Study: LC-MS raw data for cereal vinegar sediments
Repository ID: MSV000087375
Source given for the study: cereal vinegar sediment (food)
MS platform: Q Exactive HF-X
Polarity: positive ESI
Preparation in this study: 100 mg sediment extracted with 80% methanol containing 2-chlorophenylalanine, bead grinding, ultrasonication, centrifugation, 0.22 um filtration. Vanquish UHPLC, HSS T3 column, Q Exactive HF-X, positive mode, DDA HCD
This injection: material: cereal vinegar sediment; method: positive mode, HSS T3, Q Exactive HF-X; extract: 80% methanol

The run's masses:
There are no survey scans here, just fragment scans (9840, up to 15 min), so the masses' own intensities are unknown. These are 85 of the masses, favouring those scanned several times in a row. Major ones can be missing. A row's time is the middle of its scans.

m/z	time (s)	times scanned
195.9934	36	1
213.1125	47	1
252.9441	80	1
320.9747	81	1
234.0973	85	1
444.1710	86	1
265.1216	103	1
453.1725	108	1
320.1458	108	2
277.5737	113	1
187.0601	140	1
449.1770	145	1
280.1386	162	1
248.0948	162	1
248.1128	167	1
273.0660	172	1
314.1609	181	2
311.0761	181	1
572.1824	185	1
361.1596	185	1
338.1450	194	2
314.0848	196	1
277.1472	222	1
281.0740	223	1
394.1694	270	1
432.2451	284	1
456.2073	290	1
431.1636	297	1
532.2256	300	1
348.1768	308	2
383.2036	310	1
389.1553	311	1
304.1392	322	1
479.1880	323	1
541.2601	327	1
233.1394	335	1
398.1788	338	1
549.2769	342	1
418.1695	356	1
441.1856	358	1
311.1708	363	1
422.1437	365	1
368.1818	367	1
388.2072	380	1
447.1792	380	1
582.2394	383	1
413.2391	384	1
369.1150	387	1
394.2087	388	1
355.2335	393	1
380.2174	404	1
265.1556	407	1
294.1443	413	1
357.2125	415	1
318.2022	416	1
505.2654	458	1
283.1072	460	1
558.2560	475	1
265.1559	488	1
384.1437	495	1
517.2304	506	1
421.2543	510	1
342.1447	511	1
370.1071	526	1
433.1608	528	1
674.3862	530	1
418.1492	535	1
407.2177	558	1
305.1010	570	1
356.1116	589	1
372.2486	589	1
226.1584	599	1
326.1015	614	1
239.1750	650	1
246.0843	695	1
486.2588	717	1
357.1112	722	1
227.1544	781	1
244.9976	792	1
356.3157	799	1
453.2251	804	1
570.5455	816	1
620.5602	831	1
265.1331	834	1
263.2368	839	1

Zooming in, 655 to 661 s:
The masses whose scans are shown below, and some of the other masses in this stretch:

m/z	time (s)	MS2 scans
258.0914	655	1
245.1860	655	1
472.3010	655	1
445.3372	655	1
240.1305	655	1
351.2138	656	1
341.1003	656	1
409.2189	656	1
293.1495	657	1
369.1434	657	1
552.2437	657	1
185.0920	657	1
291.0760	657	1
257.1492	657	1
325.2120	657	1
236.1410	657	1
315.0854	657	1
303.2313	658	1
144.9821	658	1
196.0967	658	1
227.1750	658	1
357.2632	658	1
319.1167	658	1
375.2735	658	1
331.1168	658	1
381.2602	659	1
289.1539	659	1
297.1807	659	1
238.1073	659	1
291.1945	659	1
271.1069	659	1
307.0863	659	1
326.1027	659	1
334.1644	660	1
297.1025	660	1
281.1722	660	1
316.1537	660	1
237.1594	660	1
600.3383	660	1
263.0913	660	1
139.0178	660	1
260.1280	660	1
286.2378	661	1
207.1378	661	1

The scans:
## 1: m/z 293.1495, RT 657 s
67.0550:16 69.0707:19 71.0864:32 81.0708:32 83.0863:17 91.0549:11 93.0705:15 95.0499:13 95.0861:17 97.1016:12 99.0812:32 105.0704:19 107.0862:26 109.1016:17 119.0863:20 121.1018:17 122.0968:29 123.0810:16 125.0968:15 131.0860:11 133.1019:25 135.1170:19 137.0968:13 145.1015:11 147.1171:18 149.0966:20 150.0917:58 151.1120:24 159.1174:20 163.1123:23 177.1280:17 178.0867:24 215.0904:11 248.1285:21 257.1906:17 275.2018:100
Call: Ion formula probably C15H21N2O4+. This spectrum alone may not be enough to confirm it.
Assigned peaks:
- 248.1285 = C14H18NO3+ (CH3NO lost)
- 178.0867 = C10H12NO2+
- 177.1280 = C12H17O+
- 163.1123 = C11H15O+
- 159.1174 = C12H15+
- 151.1120 = C10H15O+
- 150.0917 = C9H12NO+
- 149.0966 = C10H13O+
- 147.1171 = C11H15+
- 145.1015 = C11H13+
- 137.0968 = C9H13O+
- 135.1170 = C10H15+
- 133.1019 = C10H13+
- 131.0860 = C10H11+
- 125.0968 = C8H13O+
- 123.0810 = C8H11O+
- 122.0968 = C8H12N+
- 121.1018 = C9H13+
- 119.0863 = C9H11+
- 109.1016 = C8H13+
- 107.0862 = C8H11+
- 105.0704 = C8H9+
- 99.0812 = C6H11O+
- 97.1016 = C7H13+
- 95.0861 = C7H11+
- 95.0499 = C6H7O+
- 93.0705 = C7H9+
- 91.0549 = C7H7+
- 83.0863 = C6H11+
- 81.0708 = C6H9+
- 71.0864 = C5H11+
- 69.0707 = C5H9+
- 67.0550 = C5H7+

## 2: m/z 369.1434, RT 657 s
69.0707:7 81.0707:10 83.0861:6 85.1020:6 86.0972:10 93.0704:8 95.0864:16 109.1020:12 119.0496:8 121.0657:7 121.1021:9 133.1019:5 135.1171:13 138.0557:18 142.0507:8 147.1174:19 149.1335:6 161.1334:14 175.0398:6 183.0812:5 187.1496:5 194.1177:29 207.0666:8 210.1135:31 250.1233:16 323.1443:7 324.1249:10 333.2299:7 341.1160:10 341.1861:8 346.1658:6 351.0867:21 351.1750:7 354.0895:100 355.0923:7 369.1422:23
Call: Small ions: 161.1334 C12H17+, 149.1335 C11H17+, 147.1174 C11H15+, 142.0507 C6H8NO3+, 138.0557 C7H8NO2+, 135.1171 C10H15+, 133.1019 C10H13+, 121.1021 C9H13+, 121.0657 C8H9O+, 109.1020 C8H13+, 95.0864 C7H11+, 93.0704 C7H9+, 86.0972 C5H12N+, 85.1020 C6H13+, 83.0861 C6H11+, 81.0707 C6H9+, 69.0707 C5H9+. Formula: undetermined. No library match.

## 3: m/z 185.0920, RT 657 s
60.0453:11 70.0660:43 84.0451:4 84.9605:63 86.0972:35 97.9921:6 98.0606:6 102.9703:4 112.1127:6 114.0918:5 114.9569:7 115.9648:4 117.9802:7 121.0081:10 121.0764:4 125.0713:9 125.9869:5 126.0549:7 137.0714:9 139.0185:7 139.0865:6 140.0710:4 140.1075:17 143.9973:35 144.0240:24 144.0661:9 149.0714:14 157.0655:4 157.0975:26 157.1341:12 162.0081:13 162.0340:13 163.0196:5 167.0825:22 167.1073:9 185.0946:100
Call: Losses from the precursor: H2O to 167.0825, CO to 157.0975, 2 H2O to 149.0714, C2H4O2 to 125.0713. Small ions: 167.0825 C8H11N2O2+, 157.0975 C7H13N2O2+, 144.0661 C6H10NO3+, 140.0710 C7H10NO2+, 137.0714 C7H9N2O+, 125.0713 C6H9N2O+, 121.0764 C7H9N2+, 114.0918 C6H12NO+, 98.0606 C5H8NO+, 86.0972 C5H12N+, 84.0451 C4H6NO+, 70.0660 C4H8N+. Possible markers: 86.0972 (leucine or isoleucine immonium), 70.0660 (proline immonium). Formula: undetermined. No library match.

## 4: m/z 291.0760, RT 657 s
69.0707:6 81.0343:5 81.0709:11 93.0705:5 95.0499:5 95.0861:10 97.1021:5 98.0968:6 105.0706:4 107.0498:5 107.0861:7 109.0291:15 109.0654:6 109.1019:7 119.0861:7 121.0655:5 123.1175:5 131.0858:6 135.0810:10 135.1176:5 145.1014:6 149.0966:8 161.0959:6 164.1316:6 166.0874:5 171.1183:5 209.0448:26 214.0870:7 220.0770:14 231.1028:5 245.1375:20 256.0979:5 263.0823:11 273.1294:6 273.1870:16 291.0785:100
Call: Losses from the precursor: CO to 263.0823. Small ions: 166.0874 C9H12NO2+, 135.0810 C9H11O+, 121.0655 C8H9O+, 109.1019 C8H13+, 109.0654 C7H9O+, 109.0291 C6H5O2+, 107.0861 C8H11+, 107.0498 C7H7O+, 105.0706 C8H9+, 98.0968 C6H12N+, 97.1021 C7H13+, 95.0861 C7H11+, 95.0499 C6H7O+, 93.0705 C7H9+, 81.0343 C5H5O+, 69.0707 C5H9+. Formula: undetermined. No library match.

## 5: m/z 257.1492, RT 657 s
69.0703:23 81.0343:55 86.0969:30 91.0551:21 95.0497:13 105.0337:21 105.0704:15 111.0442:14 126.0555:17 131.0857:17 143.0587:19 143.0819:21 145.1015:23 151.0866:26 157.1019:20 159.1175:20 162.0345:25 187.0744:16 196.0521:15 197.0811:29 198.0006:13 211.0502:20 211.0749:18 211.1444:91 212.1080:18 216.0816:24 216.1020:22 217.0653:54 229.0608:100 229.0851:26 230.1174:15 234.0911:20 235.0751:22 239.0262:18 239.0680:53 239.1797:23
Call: Composition C12H21N2O4+; not identified further. Another ion of the same compound would help confirm this.

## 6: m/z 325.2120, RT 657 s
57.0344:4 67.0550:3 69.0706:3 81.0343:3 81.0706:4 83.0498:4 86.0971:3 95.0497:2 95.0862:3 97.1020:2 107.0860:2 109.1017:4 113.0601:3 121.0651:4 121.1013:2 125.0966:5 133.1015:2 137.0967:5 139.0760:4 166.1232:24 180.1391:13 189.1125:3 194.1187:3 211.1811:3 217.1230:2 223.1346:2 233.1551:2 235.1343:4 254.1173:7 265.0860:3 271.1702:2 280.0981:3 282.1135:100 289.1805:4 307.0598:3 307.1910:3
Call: Ion formula probably C17H29N2O4+. Another ion of the same compound would help confirm this. Some main peaks are unassigned, so the spectrum may be mixed.

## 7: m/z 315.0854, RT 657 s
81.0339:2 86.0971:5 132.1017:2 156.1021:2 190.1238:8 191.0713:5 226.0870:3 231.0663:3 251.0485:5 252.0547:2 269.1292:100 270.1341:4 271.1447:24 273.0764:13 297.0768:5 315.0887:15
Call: Reads as metal adduct ion.

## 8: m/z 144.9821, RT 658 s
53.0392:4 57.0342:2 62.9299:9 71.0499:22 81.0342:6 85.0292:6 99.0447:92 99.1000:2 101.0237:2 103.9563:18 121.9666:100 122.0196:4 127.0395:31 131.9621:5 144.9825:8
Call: Reads as inorganic or metal-containing ion. This scan alone may not settle the call.

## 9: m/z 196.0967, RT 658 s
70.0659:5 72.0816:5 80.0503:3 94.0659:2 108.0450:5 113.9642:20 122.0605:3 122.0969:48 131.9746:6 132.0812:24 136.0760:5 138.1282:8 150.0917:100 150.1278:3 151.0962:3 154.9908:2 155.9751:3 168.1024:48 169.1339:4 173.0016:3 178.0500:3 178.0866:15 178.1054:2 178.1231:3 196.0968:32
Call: [M+H]+ of C10H13NO3; best candidate, uncertain: 2-(2-formylpyrrol-1-yl)-3-methylbutanoic acid, CC(C)C(C(=O)O)n1cccc1C=O.
Candidates for C10H13NO3 [M+H]+, with the chance of each:
- 52% 2-(2-formylpyrrol-1-yl)-3-methylbutanoic acid, CC(C)C(C(=O)O)n1cccc1C=O
- 4% 5-formyl-4-(2-methylpropyl)-1H-pyrrole-3-carboxylic acid, CC(C)Cc1c(C(=O)O)c[nH]c1C=O
- 3% 3-tert-butyl-4-formyl-1H-pyrrole-2-carboxylic acid, CC(C)(C)c1c(C=O)c[nH]c1C(=O)O
- 41% none of these
Assigned peaks:
- 196.0968 = C10H14NO3+ (precursor)
- 178.0866 = C10H12NO2+ (H2O lost)
- 168.1024 = C9H14NO2+ (CO lost)
- 150.0917 = C9H12NO+ (CH2O2 lost)
- 136.0760 = C8H10NO+ (C2H4O2 lost)
- 132.0812 = C9H10N+ (CH2O2 + H2O lost)
- 122.0969 = C8H12N+ (C2H2O3 lost)
- 108.0450 = C6H6NO+ (C4H8O2 lost)
- 72.0816 = C4H10N+
- 70.0659 = C4H8N+

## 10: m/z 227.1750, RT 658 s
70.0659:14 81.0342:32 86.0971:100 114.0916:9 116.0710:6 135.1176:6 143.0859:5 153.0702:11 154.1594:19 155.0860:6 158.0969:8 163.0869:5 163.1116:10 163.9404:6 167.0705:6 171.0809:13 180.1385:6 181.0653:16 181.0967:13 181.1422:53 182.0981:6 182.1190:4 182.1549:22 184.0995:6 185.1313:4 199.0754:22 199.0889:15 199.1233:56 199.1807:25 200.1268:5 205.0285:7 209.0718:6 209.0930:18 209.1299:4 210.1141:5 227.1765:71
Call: Likely formula C12H22N2O2 ([M+H]+, ion C12H23N2O2+). Likely class: Carboxylic acids and derivatives.
Assigned peaks:
- 227.1765 = C12H23N2O2+ (precursor)
- 199.1807 = C11H23N2O+ (CO lost)
- 182.1549 = C11H20NO+ (CH3NO lost)
- 182.1190 = C10H16NO2+ (C2H7N lost)
- 180.1385 = C11H18NO+ (CH5NO lost)
- 163.1116 = C11H15O+
- 154.1594 = C10H20N+ (C2H3NO2 lost)
- 135.1176 = C10H15+ (C2H8N2O2 lost)
- 116.0710 = C5H10NO2+
- 114.0916 = C6H12NO+
- 86.0971 = C5H12N+
- 81.0342 = C5H5O+
- 70.0659 = C4H8N+

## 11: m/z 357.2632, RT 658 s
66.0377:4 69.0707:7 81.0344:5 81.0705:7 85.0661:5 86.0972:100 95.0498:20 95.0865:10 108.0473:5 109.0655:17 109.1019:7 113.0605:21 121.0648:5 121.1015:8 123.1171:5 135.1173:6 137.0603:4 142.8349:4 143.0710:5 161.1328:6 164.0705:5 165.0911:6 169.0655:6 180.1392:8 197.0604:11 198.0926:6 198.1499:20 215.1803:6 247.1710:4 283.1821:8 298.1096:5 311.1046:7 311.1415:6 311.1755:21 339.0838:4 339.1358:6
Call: Small ions: 161.1328 C12H17+, 135.1173 C10H15+, 123.1171 C9H15+, 121.1015 C9H13+, 113.0605 C6H9O2+, 109.1019 C8H13+, 109.0655 C7H9O+, 95.0865 C7H11+, 95.0498 C6H7O+, 86.0972 C5H12N+, 81.0705 C6H9+, 81.0344 C5H5O+, 69.0707 C5H9+. Possible markers: 86.0972 (leucine or isoleucine immonium). Formula: undetermined. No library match.

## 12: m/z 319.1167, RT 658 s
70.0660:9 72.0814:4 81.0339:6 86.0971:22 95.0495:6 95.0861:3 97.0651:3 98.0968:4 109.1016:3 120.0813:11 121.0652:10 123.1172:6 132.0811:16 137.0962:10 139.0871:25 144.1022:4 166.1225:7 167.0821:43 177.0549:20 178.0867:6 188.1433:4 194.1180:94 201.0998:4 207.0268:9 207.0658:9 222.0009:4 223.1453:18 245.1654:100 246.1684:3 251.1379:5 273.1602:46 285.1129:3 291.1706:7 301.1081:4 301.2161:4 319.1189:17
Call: Small ions: 167.0821 C8H11N2O2+, 139.0871 C7H11N2O+, 137.0962 C9H13O+, 132.0811 C9H10N+, 123.1172 C9H15+, 121.0652 C8H9O+, 120.0813 C8H10N+, 95.0495 C6H7O+, 86.0971 C5H12N+, 81.0339 C5H5O+. Possible markers: 86.0971 (leucine or isoleucine immonium). Formula: undetermined. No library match.

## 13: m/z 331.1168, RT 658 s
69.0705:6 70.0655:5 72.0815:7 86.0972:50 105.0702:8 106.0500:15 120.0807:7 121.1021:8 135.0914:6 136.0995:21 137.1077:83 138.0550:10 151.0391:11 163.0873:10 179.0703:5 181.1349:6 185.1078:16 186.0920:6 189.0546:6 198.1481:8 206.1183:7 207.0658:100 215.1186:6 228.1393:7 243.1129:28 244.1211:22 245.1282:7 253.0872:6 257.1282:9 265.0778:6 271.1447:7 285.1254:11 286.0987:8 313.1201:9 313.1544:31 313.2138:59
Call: Small ions: 137.1077 C8H13N2+, 121.1021 C9H13+, 106.0500 C3H8NO3+, 105.0702 C8H9+, 86.0972 C5H12N+, 72.0815 C4H10N+, 70.0655 C4H8N+, 69.0705 C5H9+. Possible markers: 86.0972 (leucine or isoleucine immonium). Formula: undetermined. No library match.

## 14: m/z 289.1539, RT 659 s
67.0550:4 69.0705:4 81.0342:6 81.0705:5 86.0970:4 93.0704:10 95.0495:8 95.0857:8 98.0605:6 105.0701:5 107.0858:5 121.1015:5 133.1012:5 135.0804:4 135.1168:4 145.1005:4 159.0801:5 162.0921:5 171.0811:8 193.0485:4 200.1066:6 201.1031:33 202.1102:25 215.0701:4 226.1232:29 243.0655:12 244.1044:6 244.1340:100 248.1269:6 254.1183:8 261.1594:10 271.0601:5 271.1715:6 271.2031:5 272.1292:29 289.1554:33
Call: Ion formula probably C16H21N2O3+.
Assigned peaks:
- 289.1554 = C16H21N2O3+ (precursor)
- 272.1292 = C16H18NO3+ (NH3 lost)
- 254.1183 = C16H16NO2+ (H2O + NH3 lost)
- 244.1340 = C15H18NO2+ (CH3NO lost)
- 226.1232 = C15H16NO+ (CH5NO2 lost)
- 202.1102 = C12H14N2O+•
- 201.1031 = C12H13N2O+ (C4H8O2 lost)
- 171.0811 = C12H11O+
- 162.0921 = C10H12NO+
- 135.1168 = C10H15+
- 135.0804 = C9H11O+
- 133.1012 = C10H13+
- 121.1015 = C9H13+
- 107.0858 = C8H11+
- 105.0701 = C8H9+
- 98.0605 = C5H8NO+
- 95.0857 = C7H11+
- 95.0495 = C6H7O+
- 93.0704 = C7H9+
- 86.0970 = C5H12N+
- 81.0705 = C6H9+
- 81.0342 = C5H5O+
- 69.0705 = C5H9+

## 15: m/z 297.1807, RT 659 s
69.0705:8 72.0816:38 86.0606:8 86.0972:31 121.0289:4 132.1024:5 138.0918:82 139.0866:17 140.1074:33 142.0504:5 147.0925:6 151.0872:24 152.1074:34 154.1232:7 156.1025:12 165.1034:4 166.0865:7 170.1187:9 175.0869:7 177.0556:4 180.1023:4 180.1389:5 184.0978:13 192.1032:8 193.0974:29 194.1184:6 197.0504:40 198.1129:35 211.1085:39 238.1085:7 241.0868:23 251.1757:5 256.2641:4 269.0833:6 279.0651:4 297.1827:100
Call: Ion formula probably C15H25N2O4+.
Assigned peaks:
- 297.1827 = C15H25N2O4+ (precursor)
- 251.1757 = C14H23N2O2+ (CH2O2 lost)
- 238.1085 = C12H16NO4+ (C3H9N lost)
- 211.1085 = C10H15N2O3+ (C5H10O lost)
- 198.1129 = C10H16NO3+ (C5H9NO lost)
- 194.1184 = C11H16NO2+
- 193.0974 = C10H13N2O2+
- 192.1032 = C11H14NO2+
- 184.0978 = C9H14NO3+
- 180.1389 = C11H18NO+
- 180.1023 = C10H14NO2+
- 170.1187 = C9H16NO2+
- 166.0865 = C9H12NO2+
- 165.1034 = C9H13N2O+
- 156.1025 = C8H14NO2+
- 154.1232 = C9H16NO+
- 152.1074 = C9H14NO+
- 151.0872 = C8H11N2O+
- 147.0925 = C9H11N2+
- 142.0504 = C6H8NO3+
- 140.1074 = C8H14NO+
- 139.0866 = C7H11N2O+
- 138.0918 = C8H12NO+
- 132.1024 = C6H14NO2+
- 121.0289 = C7H5O2+
- 86.0972 = C5H12N+
- 86.0606 = C4H8NO+
- 72.0816 = C4H10N+
- 69.0705 = C5H9+

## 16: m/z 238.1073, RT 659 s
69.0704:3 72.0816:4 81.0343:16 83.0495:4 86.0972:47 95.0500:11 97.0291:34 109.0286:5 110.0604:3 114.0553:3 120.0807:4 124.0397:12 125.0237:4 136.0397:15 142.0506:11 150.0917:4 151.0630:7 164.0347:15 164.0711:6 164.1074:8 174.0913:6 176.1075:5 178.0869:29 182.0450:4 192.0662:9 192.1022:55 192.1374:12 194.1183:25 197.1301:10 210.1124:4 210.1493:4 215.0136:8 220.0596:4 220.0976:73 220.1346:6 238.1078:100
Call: Composition C12H16NO4+; not identified further.
Assigned peaks:
- 238.1078 = C12H16NO4+ (precursor)
- 220.0976 = C12H14NO3+ (H2O lost)
- 194.1183 = C11H16NO2+ (CO2 lost)
- 192.1022 = C11H14NO2+ (CH2O2 lost)
- 192.0662 = C10H10NO3+ (C2H6O lost)
- 182.0450 = C8H8NO4+ (C4H8 lost)
- 178.0869 = C10H12NO2+ (C2H4O2 lost)
- 176.1075 = C11H14NO+ (CH2O3 lost)
- 174.0913 = C11H12NO+ (CH2O2 + H2O lost)
- 164.1074 = C10H14NO+ (C2H2O3 lost)
- 164.0711 = C9H10NO2+ (C3H6O2 lost)
- 164.0347 = C8H6NO3+ (C4H10O lost)
- 150.0917 = C9H12NO+ (C3H4O3 lost)
- 142.0506 = C6H8NO3+ (C6H8O lost)
- 136.0397 = C7H6NO2+
- 125.0237 = C6H5O3+
- 124.0397 = C6H6NO2+
- 120.0807 = C8H10N+
- 114.0553 = C5H8NO2+
- 110.0604 = C6H8NO+
- 109.0286 = C6H5O2+
- 97.0291 = C5H5O2+
- 95.0500 = C6H7O+
- 86.0972 = C5H12N+
- 83.0495 = C5H7O+
- 81.0343 = C5H5O+
- 72.0816 = C4H10N+
- 69.0704 = C5H9+

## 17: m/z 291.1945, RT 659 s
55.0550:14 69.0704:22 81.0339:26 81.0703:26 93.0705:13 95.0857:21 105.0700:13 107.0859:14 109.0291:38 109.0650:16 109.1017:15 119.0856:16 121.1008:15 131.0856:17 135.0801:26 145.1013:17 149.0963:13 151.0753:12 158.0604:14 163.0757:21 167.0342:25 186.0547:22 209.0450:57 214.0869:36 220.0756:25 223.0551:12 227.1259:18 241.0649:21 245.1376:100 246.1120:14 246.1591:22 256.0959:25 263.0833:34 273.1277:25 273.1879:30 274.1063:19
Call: Small ions: 145.1013 C11H13+, 131.0856 C10H11+, 119.0856 C9H11+, 109.1017 C8H13+, 109.0650 C7H9O+, 109.0291 C6H5O2+, 107.0859 C8H11+, 105.0700 C8H9+, 95.0857 C7H11+, 93.0705 C7H9+, 81.0703 C6H9+, 81.0339 C5H5O+, 69.0704 C5H9+, 55.0550 C4H7+. Formula: undetermined. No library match.

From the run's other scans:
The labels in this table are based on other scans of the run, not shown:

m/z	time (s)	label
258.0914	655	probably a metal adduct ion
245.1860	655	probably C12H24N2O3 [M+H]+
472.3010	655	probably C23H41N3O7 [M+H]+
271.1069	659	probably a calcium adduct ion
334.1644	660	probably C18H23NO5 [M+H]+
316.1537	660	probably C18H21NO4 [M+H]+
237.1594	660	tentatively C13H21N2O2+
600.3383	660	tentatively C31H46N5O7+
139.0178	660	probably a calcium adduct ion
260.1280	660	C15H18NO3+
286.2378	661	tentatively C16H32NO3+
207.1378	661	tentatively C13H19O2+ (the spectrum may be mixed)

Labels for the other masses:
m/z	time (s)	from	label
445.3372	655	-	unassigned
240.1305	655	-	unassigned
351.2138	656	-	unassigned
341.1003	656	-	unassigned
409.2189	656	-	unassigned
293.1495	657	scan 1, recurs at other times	tentatively C15H21N2O4+ (perhaps background, or a peak's tail)
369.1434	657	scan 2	unassigned
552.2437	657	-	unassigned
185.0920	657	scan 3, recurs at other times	unassigned (perhaps background, or a peak's tail)
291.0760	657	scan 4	unassigned
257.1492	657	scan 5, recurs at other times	probably C12H21N2O4+ (perhaps background, or a peak's tail)
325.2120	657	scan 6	tentatively C17H29N2O4+ (the spectrum may be mixed)
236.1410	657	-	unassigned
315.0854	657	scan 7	probably a metal adduct ion
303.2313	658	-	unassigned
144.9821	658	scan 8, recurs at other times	probably an inorganic or metal-containing ion (perhaps background, or a peak's tail)
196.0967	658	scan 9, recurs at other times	tentatively 2-(2-formylpyrrol-1-yl)-3-methylbutanoic acid, C10H13NO3 [M+H]+ (perhaps background, or a peak's tail)
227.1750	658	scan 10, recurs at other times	probably C12H22N2O2 [M+H]+ (perhaps background, or a peak's tail)
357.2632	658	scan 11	unassigned
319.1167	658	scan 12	unassigned
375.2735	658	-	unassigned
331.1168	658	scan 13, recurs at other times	unassigned (perhaps background, or a peak's tail)
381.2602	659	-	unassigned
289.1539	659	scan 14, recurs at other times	tentatively C16H21N2O3+ (perhaps background, or a peak's tail)
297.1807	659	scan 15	tentatively C15H25N2O4+
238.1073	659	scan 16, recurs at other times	C12H16NO4+ (perhaps background, or a peak's tail)
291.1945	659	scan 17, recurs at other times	unassigned (perhaps background, or a peak's tail)
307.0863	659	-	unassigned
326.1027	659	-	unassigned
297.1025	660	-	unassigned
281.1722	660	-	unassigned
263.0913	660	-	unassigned